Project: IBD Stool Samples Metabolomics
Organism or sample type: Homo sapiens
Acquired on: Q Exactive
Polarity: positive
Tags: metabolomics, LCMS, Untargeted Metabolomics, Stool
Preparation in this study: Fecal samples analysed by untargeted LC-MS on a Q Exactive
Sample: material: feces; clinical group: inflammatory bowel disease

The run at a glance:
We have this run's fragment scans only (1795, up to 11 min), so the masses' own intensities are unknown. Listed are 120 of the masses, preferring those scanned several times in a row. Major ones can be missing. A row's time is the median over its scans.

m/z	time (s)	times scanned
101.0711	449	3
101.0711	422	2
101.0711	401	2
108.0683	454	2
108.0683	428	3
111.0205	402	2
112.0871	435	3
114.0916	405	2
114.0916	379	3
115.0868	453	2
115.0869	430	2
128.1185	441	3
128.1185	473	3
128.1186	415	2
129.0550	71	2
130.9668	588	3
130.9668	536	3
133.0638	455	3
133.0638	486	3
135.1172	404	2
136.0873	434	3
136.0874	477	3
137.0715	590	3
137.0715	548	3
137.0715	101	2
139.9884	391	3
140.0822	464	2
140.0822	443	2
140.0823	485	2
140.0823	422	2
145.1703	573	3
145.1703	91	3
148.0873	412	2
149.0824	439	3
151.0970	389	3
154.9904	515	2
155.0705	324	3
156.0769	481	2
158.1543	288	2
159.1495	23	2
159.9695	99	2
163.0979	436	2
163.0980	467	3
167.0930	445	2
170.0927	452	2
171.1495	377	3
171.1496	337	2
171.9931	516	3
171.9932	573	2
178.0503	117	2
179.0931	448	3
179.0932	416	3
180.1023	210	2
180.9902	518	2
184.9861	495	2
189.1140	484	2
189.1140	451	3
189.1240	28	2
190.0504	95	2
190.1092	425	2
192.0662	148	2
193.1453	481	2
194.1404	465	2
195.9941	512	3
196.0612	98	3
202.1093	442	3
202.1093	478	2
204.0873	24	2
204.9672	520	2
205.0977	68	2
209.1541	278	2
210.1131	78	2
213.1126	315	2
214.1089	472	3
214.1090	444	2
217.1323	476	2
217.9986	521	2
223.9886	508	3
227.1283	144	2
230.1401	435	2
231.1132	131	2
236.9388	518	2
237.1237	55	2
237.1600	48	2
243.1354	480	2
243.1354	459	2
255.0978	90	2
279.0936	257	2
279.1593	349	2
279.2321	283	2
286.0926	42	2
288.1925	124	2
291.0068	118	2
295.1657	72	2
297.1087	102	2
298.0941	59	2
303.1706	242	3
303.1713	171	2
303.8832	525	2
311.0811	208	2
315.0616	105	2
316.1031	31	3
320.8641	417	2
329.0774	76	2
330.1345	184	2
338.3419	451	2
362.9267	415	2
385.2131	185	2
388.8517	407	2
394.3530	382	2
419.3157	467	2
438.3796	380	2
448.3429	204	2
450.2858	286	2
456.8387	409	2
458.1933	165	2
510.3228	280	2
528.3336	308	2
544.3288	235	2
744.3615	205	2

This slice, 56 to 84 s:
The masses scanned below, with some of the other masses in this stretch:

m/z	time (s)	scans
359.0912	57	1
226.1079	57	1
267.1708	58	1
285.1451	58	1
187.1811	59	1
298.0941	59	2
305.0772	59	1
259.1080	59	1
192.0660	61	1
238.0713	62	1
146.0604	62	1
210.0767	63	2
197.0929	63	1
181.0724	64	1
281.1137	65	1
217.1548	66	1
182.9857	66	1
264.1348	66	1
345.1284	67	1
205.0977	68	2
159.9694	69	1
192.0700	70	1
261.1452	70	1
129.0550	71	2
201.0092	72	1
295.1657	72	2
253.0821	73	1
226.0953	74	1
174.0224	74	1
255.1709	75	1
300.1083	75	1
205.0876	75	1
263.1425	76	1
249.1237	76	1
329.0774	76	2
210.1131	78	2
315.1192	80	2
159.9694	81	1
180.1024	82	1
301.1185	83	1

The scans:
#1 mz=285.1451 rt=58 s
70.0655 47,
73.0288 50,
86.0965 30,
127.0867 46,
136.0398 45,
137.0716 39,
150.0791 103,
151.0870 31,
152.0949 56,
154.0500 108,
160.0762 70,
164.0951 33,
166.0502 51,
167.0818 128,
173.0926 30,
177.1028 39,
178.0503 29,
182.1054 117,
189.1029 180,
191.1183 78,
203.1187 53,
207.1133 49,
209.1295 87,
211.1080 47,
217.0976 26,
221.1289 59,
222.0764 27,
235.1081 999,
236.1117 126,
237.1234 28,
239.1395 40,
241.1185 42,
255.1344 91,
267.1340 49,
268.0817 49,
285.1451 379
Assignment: Ion C13H21N2O5+, likely [M+H]+ of C13H20N2O5; structure open.
Peak assignments:
285.1451 = C13H21N2O5+ (precursor)
267.1340 = C13H19N2O4+ (H2O lost)
255.1344 = C12H19N2O4+ (CH2O lost)
241.1185 = C11H17N2O4+ (C2H4O lost)
235.1081 = C12H15N2O3+
221.1289 = C12H17N2O2+ (CH2O2 + H2O lost)
211.1080 = C10H15N2O3+ (C3H6O2 lost)
209.1295 = C11H17N2O2+ (C2H4O3 lost)
207.1133 = C11H15N2O2+ (C2H6O3 lost)
203.1187 = C12H15N2O+
191.1183 = C11H15N2O+ (C2H6O4 lost)
189.1029 = C11H13N2O+
182.1054 = C9H14N2O2+•
167.0818 = C8H11N2O2+
166.0502 = C8H8NO3+
160.0762 = C10H10NO+
154.0500 = C7H8NO3+
150.0791 = C8H10N2O+•
136.0398 = C7H6NO2+
127.0867 = C6H11N2O+
73.0288 = C3H5O2+
70.0655 = C4H8N+

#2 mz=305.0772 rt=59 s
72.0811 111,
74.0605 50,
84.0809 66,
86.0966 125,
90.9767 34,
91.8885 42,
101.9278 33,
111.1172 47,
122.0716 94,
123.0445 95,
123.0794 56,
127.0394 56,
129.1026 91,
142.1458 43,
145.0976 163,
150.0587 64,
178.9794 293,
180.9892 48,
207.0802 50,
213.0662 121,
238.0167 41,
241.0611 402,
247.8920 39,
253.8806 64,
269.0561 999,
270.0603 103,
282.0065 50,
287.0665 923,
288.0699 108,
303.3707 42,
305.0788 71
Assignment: Ion C14H13N2O6+, likely [M+H]+ of C14H12N2O6; structure open.
Peak assignments:
305.0788 = C14H13N2O6+ (precursor)
287.0665 = C14H11N2O5+ (H2O lost)
269.0561 = C14H9N2O4+ (2 H2O lost)
241.0611 = C13H9N2O3+ (CH2O2 + H2O lost)
213.0662 = C12H9N2O2+ (C2H4O4 lost)
127.0394 = C6H7O3+
123.0445 = C7H7O2+
Candidates for C14H12N2O6 [M+H]+, with the chance of each:
O=C(O)C1Cc2cc3c(cc2NC1=O)NC(=O)C(C(=O)O)C3 (10%)
something else (90%)

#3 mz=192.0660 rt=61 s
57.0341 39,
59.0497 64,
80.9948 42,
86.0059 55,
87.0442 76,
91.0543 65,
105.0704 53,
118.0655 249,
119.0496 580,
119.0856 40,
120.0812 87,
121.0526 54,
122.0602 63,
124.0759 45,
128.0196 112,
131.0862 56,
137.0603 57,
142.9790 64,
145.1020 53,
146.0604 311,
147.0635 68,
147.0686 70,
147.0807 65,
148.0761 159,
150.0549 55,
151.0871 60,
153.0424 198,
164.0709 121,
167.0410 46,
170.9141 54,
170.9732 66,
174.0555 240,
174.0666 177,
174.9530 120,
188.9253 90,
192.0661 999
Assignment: Ion formula C10H10NO3+; adduct and structure open. Possibly formed in the source.
Peak assignments:
192.0661 = C10H10NO3+ (precursor)
174.0555 = C10H8NO2+ (H2O lost)
164.0709 = C9H10NO2+ (CO lost)
153.0424 = C7H7NO3+•
150.0549 = C8H8NO2+ (C2H2O lost)
148.0761 = C9H10NO+ (CO2 lost)
147.0686 = C9H9NO+•
146.0604 = C9H8NO+ (CH2O2 lost)
137.0603 = C8H9O2+ (C2HNO lost)
122.0602 = C7H8NO+ (C3H2O2 lost)
120.0812 = C8H10N+ (C2O3 lost)
119.0496 = C8H7O+ (C2H3NO2 lost)
118.0655 = C8H8N+ (C2H2O3 lost)
105.0704 = C8H9+ (C2HNO3 lost)
91.0543 = C7H7+
87.0442 = C4H7O2+
57.0341 = C3H5O+

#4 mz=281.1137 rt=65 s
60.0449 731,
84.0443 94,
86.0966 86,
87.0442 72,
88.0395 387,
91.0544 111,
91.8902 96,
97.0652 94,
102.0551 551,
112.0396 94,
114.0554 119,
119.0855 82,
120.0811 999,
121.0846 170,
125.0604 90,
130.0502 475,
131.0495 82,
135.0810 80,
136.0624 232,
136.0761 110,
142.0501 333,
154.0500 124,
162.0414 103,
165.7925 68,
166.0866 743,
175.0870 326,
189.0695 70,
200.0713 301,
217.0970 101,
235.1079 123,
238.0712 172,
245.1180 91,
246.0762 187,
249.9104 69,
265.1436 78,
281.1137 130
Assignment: Tentatively Asp-Phe, NC(CC(=O)O)C(=O)NC(Cc1ccccc1)C(=O)O or a related isomer (C13H16N2O5, [M+H]+). Class: Carboxylic acids and derivatives.
Peak assignments:
281.1137 = C13H17N2O5+ (precursor)
246.0762 = C13H12NO4+ (H2O + NH3 lost)
238.0712 = C11H12NO5+ (C2H5N lost)
235.1079 = C12H15N2O3+ (CH2O2 lost)
217.0970 = C12H13N2O2+ (CH2O2 + H2O lost)
200.0713 = C12H10NO2+
175.0870 = C10H11N2O+
166.0866 = C9H12NO2+
154.0500 = C7H8NO3+
142.0501 = C6H8NO3+
136.0761 = C8H10NO+
135.0810 = C9H11O+
131.0495 = C9H7O+
130.0502 = C5H8NO3+
125.0604 = C7H9O2+
120.0811 = C8H10N+
119.0855 = C9H11+
114.0554 = C5H8NO2+
112.0396 = C5H6NO2+
102.0551 = C4H8NO2+
97.0652 = C6H9O+
91.0544 = C7H7+
88.0395 = C3H6NO2+
87.0442 = C4H7O2+
86.0966 = C5H12N+
84.0443 = C4H6NO+
60.0449 = C2H6NO+

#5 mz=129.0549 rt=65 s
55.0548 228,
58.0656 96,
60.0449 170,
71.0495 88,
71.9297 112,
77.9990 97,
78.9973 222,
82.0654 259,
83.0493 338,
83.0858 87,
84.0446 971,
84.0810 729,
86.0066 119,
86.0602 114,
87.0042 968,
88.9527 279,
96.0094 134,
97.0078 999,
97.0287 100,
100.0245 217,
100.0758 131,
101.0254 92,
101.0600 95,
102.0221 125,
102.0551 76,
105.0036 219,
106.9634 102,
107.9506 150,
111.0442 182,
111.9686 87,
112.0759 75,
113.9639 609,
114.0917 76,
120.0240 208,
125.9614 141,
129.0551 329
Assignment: Neutral losses: H2O to 111.0442, CH4O to 97.0287, CH2O2 to 83.0493, C2H2O3 to 55.0548. Low-mass fragments fit 111.0442 C6H7O2+, 101.0600 C5H9O2+, 97.0287 C5H5O2+, 84.0446 C4H6NO+, 83.0493 C5H7O+, 71.0495 C4H7O+, 60.0449 C2H6NO+, 55.0548 C4H7+. Formula: undetermined. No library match.

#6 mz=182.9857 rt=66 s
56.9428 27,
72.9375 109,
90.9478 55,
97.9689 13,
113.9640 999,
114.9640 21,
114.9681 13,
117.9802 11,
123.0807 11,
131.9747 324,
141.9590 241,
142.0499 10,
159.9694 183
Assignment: Likely inorganic or metal-containing ion.

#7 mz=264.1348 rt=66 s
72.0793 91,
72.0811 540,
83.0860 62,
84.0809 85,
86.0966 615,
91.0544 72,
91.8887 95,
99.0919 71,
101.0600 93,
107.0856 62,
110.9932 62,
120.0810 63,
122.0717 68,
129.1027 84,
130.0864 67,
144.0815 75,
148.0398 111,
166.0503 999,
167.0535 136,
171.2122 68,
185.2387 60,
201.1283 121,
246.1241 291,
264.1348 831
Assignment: Best ion formula, uncertain: C13H18N3O3+.
Peak assignments:
264.1348 = C13H18N3O3+ (precursor)
246.1241 = C13H16N3O2+ (H2O lost)
166.0503 = C8H8NO3+ (C5H10N2 lost)
148.0398 = C8H6NO2+
144.0815 = C10H10N+
130.0864 = C6H12NO2+
129.1027 = C6H13N2O+
122.0717 = C6H8N3+
120.0810 = C8H10N+
107.0856 = C8H11+
101.0600 = C5H9O2+
99.0919 = C5H11N2+
91.0544 = C7H7+
86.0966 = C5H12N+
84.0809 = C5H10N+
83.0860 = C6H11+
72.0811 = C4H10N+

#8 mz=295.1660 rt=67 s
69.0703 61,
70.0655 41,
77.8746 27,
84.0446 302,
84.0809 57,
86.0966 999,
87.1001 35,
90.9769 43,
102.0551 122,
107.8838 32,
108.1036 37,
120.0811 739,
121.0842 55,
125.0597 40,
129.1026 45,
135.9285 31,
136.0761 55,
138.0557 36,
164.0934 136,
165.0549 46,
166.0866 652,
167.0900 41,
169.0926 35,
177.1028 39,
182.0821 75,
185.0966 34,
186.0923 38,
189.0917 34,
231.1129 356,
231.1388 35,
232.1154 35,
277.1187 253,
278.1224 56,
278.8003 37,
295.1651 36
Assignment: Tentatively H-Leu-Tyr-OH, CC(C)CC(N)C(=O)NC(Cc1ccc(O)cc1)C(=O)O or a related isomer (C15H22N2O4, [M+H]+). Class: Carboxylic acids and derivatives.
Peak assignments:
295.1651 = C15H23N2O4+ (precursor)
231.1129 = C13H15N2O2+
182.0821 = C9H12NO3+
166.0866 = C9H12NO2+
165.0549 = C9H9O3+
136.0761 = C8H10NO+
129.1026 = C6H13N2O+
120.0811 = C8H10N+
102.0551 = C4H8NO2+
86.0966 = C5H12N+
84.0809 = C5H10N+
84.0446 = C4H6NO+
70.0655 = C4H8N+
69.0703 = C5H9+

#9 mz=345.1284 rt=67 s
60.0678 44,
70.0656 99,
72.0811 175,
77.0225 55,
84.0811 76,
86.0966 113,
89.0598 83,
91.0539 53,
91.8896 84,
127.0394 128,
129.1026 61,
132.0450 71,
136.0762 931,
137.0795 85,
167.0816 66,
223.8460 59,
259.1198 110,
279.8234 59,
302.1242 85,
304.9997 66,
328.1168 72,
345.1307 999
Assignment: Best ion formula, uncertain: C14H21N2O8+. This spectrum alone may not be enough to confirm it.
Peak assignments:
345.1307 = C14H21N2O8+ (precursor)
302.1242 = C13H20NO7+ (HNCO lost)
167.0816 = C8H11N2O2+
136.0762 = C8H10NO+
132.0450 = C8H6NO+
129.1026 = C6H13N2O+
127.0394 = C6H7O3+
91.0539 = C7H7+
89.0598 = C4H9O2+
86.0966 = C5H12N+
84.0811 = C5H10N+
72.0811 = C4H10N+
70.0656 = C4H8N+
Candidates for C14H17NO8 [M+NH4]+, with the chance of each:
Acetaminophen glucuronide, CC(=O)Nc1ccc(OC2OC(C(=O)O)C(O)C(O)C2O)cc1 (52%)
something else (48%)

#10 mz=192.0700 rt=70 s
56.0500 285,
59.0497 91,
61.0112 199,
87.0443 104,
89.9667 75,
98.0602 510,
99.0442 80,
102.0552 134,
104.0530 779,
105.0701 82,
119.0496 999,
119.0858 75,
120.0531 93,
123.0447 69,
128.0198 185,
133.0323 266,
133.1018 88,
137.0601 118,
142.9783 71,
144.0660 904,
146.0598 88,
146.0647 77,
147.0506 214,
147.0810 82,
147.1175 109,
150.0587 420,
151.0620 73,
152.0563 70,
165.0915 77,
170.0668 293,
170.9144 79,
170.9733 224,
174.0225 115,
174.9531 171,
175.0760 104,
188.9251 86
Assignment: Tentatively N-acetyl-dl-methionine, CSCCC(NC(C)=O)C(=O)O (C7H13NO3S, [M+H]+).
Peak assignments:
150.0587 = C5H12NO2S+ (C2H2O lost)
146.0647 = C6H12NOS+ (CH2O2 lost)
144.0660 = C6H10NO3+ (CH4S lost)
133.0323 = C5H9O2S+ (C2H5NO lost)
123.0447 = C7H7O2+
104.0530 = C4H10NS+ (C3H4O3 lost)
102.0552 = C4H8NO2+ (C3H6OS lost)
99.0442 = C5H7O2+ (C2H7NOS lost)
98.0602 = C5H8NO+ (C2H6O2S lost)
87.0443 = C4H7O2+
61.0112 = C2H5S+
59.0497 = C3H7O+
56.0500 = C3H6N+
Candidates for C7H13NO3S [M+H]+, with the chance of each:
N-acetyl-dl-methionine, CSCCC(NC(C)=O)C(=O)O (53%)
something else (47%)

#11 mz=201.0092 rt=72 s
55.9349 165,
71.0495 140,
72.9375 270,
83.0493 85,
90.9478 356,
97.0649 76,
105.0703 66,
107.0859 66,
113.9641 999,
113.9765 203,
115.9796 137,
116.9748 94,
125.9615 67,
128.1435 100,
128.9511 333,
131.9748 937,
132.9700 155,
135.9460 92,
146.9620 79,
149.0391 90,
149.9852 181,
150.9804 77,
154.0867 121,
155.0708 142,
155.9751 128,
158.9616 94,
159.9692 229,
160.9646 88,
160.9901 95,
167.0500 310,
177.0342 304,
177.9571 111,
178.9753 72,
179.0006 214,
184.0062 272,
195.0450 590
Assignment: Likely inorganic or metal-containing ion.

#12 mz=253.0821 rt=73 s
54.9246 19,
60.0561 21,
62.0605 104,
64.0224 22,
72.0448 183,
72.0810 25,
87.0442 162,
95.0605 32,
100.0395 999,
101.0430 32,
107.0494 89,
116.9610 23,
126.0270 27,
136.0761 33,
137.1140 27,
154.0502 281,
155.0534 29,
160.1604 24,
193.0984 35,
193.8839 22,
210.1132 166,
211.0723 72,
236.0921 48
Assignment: Ion C11H13N2O5+, likely [M+H]+ of C11H12N2O5; structure open.
Peak assignments:
211.0723 = C9H11N2O4+ (C2H2O lost)
154.0502 = C7H8NO3+ (C4H5NO2 lost)
107.0494 = C7H7O+
100.0395 = C4H6NO2+
87.0442 = C4H7O2+
72.0448 = C3H6NO+
62.0605 = C2H8NO+
Candidates for C11H12N2O5 [M+H]+, with the chance of each:
5-[(2-acetamidoacetyl)amino]-2-hydroxybenzoic acid, CC(=O)NCC(=O)Nc1ccc(O)c(C(=O)O)c1 (25%)
2-[(2-acetamidoacetyl)amino]-5-hydroxybenzoic acid, CC(=O)NCC(=O)Nc1ccc(O)cc1C(=O)O (4%)
something else (71%)

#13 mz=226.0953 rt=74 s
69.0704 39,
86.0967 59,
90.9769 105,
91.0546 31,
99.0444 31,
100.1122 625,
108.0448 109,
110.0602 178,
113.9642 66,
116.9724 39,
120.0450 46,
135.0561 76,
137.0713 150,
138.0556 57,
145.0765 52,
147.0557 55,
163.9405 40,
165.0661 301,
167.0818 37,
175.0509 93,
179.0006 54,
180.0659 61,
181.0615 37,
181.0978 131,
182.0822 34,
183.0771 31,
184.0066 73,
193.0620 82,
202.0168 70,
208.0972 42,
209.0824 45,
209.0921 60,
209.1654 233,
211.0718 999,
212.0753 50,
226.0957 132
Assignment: Low-mass fragments fit 145.0765 C9H9N2+, 137.0713 C7H9N2O+, 110.0602 C6H8NO+, 108.0448 C6H6NO+, 86.0967 C5H12N+. Formula: undetermined. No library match.

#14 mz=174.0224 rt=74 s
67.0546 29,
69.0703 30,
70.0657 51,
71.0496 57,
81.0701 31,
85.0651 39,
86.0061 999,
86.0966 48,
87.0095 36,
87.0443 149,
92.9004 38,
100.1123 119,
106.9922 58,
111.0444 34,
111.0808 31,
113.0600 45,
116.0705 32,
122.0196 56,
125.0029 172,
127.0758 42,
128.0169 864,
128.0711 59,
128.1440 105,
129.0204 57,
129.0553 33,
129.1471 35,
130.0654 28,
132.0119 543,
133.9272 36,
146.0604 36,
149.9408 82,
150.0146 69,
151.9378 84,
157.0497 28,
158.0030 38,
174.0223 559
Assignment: Ion C6H8NO3S+, likely [M+H]+ of C6H7NO3S; structure open.
Peak assignments:
174.0223 = C6H8NO3S+ (precursor)
132.0119 = C4H6NO2S+ (C2H2O lost)
128.0169 = C5H6NOS+ (CH2O2 lost)
87.0443 = C4H7O2+ (C2HNOS lost)
86.0061 = C3H4NS+ (C3H4O3 lost)
71.0496 = C4H7O+
70.0657 = C4H8N+
Candidates for C6H7NO3S [M+H]+, with the chance of each:
CC(=O)C1=NC(C(=O)O)CS1 (in silico) (17%)
7-oxo-4-thia-1-azabicyclo[3.2.0]heptane-2-carboxylic acid, O=C(O)C1CSC2CC(=O)N21 (11%)
7-oxo-4-thia-1-azabicyclo[3.2.0]heptane-3-carboxylic acid, O=C(O)C1CN2C(=O)CC2S1 (4%)
something else (68%)

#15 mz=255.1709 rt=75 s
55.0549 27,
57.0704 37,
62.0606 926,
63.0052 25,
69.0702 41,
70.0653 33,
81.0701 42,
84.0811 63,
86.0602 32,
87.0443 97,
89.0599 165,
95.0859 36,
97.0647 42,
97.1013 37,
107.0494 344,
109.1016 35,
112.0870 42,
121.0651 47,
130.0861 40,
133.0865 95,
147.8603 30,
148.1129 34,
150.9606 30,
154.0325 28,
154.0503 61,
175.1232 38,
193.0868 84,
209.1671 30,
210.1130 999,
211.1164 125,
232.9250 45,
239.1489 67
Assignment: Ion C13H23N2O3+, likely [M+NH4]+ of C13H19NO3; structure open.
Peak assignments:
210.1130 = C11H16NO3+ (C2H7N lost)
154.0503 = C7H8NO3+
130.0861 = C6H12NO2+
121.0651 = C8H9O+
107.0494 = C7H7O+
97.0647 = C6H9O+
87.0443 = C4H7O2+
84.0811 = C5H10N+
81.0701 = C6H9+
69.0702 = C5H9+
62.0606 = C2H8NO+

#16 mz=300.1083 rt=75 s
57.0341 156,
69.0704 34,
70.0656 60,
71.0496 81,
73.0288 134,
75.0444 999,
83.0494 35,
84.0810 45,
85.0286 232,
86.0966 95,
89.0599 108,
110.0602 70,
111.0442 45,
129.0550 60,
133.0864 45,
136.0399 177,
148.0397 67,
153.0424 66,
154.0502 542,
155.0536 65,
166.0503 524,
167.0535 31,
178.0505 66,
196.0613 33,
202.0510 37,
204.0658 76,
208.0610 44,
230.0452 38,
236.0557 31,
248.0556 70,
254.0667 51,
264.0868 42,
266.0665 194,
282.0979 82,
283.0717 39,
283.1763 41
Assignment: Ion C13H18NO7+, likely [M+H]+ of C13H17NO7; structure open.
Peak assignments:
282.0979 = C13H16NO6+ (H2O lost)
266.0665 = C12H12NO6+
264.0868 = C13H14NO5+ (2 H2O lost)
254.0667 = C11H12NO6+ (C2H6O lost)
248.0556 = C12H10NO5+
208.0610 = C10H10NO4+ (C3H8O3 lost)
204.0658 = C11H10NO3+
178.0505 = C9H8NO3+
166.0503 = C8H8NO3+
154.0502 = C7H8NO3+
148.0397 = C8H6NO2+
136.0399 = C7H6NO2+
133.0864 = C6H13O3+
129.0550 = C6H9O3+
111.0442 = C6H7O2+
110.0602 = C6H8NO+
89.0599 = C4H9O2+
86.0966 = C5H12N+
85.0286 = C4H5O2+
84.0810 = C5H10N+
75.0444 = C3H7O2+
73.0288 = C3H5O2+
71.0496 = C4H7O+
70.0656 = C4H8N+
57.0341 = C3H5O+

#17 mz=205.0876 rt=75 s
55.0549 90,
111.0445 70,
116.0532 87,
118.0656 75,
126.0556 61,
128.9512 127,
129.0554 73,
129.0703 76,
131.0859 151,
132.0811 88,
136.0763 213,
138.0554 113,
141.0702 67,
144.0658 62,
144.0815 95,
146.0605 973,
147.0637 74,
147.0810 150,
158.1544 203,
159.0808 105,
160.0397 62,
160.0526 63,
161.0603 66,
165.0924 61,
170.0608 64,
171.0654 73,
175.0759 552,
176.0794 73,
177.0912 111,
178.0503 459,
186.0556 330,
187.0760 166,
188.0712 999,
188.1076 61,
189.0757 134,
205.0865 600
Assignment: Neutral losses: H2O to 187.0760. Low-mass fragments fit 144.0815 C10H10N+, 141.0702 C11H9+, 131.0859 C10H11+, 129.0703 C10H9+, 111.0445 C6H7O2+, 55.0549 C4H7+. Formula: undetermined. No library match.

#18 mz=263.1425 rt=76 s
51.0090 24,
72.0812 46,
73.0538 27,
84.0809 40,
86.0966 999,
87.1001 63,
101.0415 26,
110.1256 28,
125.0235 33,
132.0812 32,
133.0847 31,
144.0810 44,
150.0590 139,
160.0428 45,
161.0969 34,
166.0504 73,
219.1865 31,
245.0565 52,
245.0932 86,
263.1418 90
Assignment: Likely Leu-met, CSCCC(NC(=O)C(N)CC(C)C)C(=O)O or a close isomer (C11H22N2O3S, [M+H]+).
Peak assignments:
263.1418 = C11H23N2O3S+ (precursor)
160.0428 = C6H10NO2S+
150.0590 = C5H12NO2S+
144.0810 = C10H10N+
86.0966 = C5H12N+
72.0812 = C4H10N+
Candidates for C11H22N2O3S [M+H]+, with the chance of each:
Leu-met, CSCCC(NC(=O)C(N)CC(C)C)C(=O)O (37%)
H-Ile-Met-OH, CCC(C)C(N)C(=O)NC(CCSC)C(=O)O (6%)
something else (57%)

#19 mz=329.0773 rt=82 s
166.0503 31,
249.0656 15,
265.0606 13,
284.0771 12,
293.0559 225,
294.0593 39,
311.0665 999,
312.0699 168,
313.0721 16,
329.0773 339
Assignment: Ion C16H13N2O6+, likely [M+H]+ of C16H12N2O6; structure open.
Peak assignments:
329.0773 = C16H13N2O6+ (precursor)
311.0665 = C16H11N2O5+ (H2O lost)
293.0559 = C16H9N2O4+ (2 H2O lost)
Candidates for C16H12N2O6 [M+H]+, with the chance of each:
Actinocin, Cc1c2oc3c(C)ccc(C(=O)O)c3nc-2c(C(=O)O)c(N)c1=O (16%)
O=C(O)c1cccc(N=CC=Nc2cccc(C(=O)O)c2O)c1O (10%)
O=C(O)c1cc(N=CC=Nc2ccc(O)c(C(=O)O)c2)ccc1O (5%)
O=C(O)c1ccc(N=CC=Nc2ccc(C(=O)O)c(O)c2)cc1O (4%)
something else (65%)

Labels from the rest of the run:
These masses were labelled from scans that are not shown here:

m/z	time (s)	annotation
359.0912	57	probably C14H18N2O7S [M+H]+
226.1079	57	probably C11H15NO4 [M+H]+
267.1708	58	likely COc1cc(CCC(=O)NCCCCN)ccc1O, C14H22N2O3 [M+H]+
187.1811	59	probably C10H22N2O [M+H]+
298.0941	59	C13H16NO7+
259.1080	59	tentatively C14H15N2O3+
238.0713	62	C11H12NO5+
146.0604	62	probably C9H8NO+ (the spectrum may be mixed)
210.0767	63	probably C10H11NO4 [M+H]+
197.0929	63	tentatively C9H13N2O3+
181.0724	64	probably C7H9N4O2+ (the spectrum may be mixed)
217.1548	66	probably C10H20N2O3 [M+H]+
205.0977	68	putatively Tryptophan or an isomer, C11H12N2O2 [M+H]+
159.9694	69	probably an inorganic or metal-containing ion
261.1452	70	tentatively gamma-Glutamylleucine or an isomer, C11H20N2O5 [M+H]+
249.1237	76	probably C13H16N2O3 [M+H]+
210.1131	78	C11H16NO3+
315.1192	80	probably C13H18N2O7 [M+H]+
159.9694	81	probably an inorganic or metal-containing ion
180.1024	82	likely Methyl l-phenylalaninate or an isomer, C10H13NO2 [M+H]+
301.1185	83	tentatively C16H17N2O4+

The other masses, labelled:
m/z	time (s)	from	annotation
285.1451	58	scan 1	probably C13H20N2O5 [M+H]+
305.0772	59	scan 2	probably C14H12N2O6 [M+H]+
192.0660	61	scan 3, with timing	probably [M+H-H2O]+ of the molecule that gives 210.0767 (C10H11NO4)
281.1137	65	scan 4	tentatively Asp-Phe or an isomer, C13H16N2O5 [M+H]+
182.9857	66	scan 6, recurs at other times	probably an inorganic or metal-containing ion (perhaps background, or a peak's tail)
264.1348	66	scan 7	tentatively C13H18N3O3+
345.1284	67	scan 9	tentatively C14H21N2O8+
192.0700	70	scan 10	tentatively N-acetyl-dl-methionine, C7H13NO3S [M+H]+
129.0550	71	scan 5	not assigned
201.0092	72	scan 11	probably an inorganic or metal-containing ion
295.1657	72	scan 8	tentatively H-Leu-Tyr-OH or an isomer, C15H22N2O4 [M+H]+
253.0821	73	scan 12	probably C11H12N2O5 [M+H]+
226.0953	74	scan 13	not assigned
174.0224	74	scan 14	probably C6H7NO3S [M+H]+
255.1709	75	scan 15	probably C13H19NO3 [M+NH4]+
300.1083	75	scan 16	probably C13H17NO7 [M+H]+
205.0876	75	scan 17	not assigned
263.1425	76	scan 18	likely Leu-met or an isomer, C11H22N2O3S [M+H]+
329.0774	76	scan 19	probably C16H12N2O6 [M+H]+

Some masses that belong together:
- At 63 s, 2 masses probably come from one molecule, C10H11NO4: 210.0767 [M+H]+ and 192.0660 [M+H-H2O]+.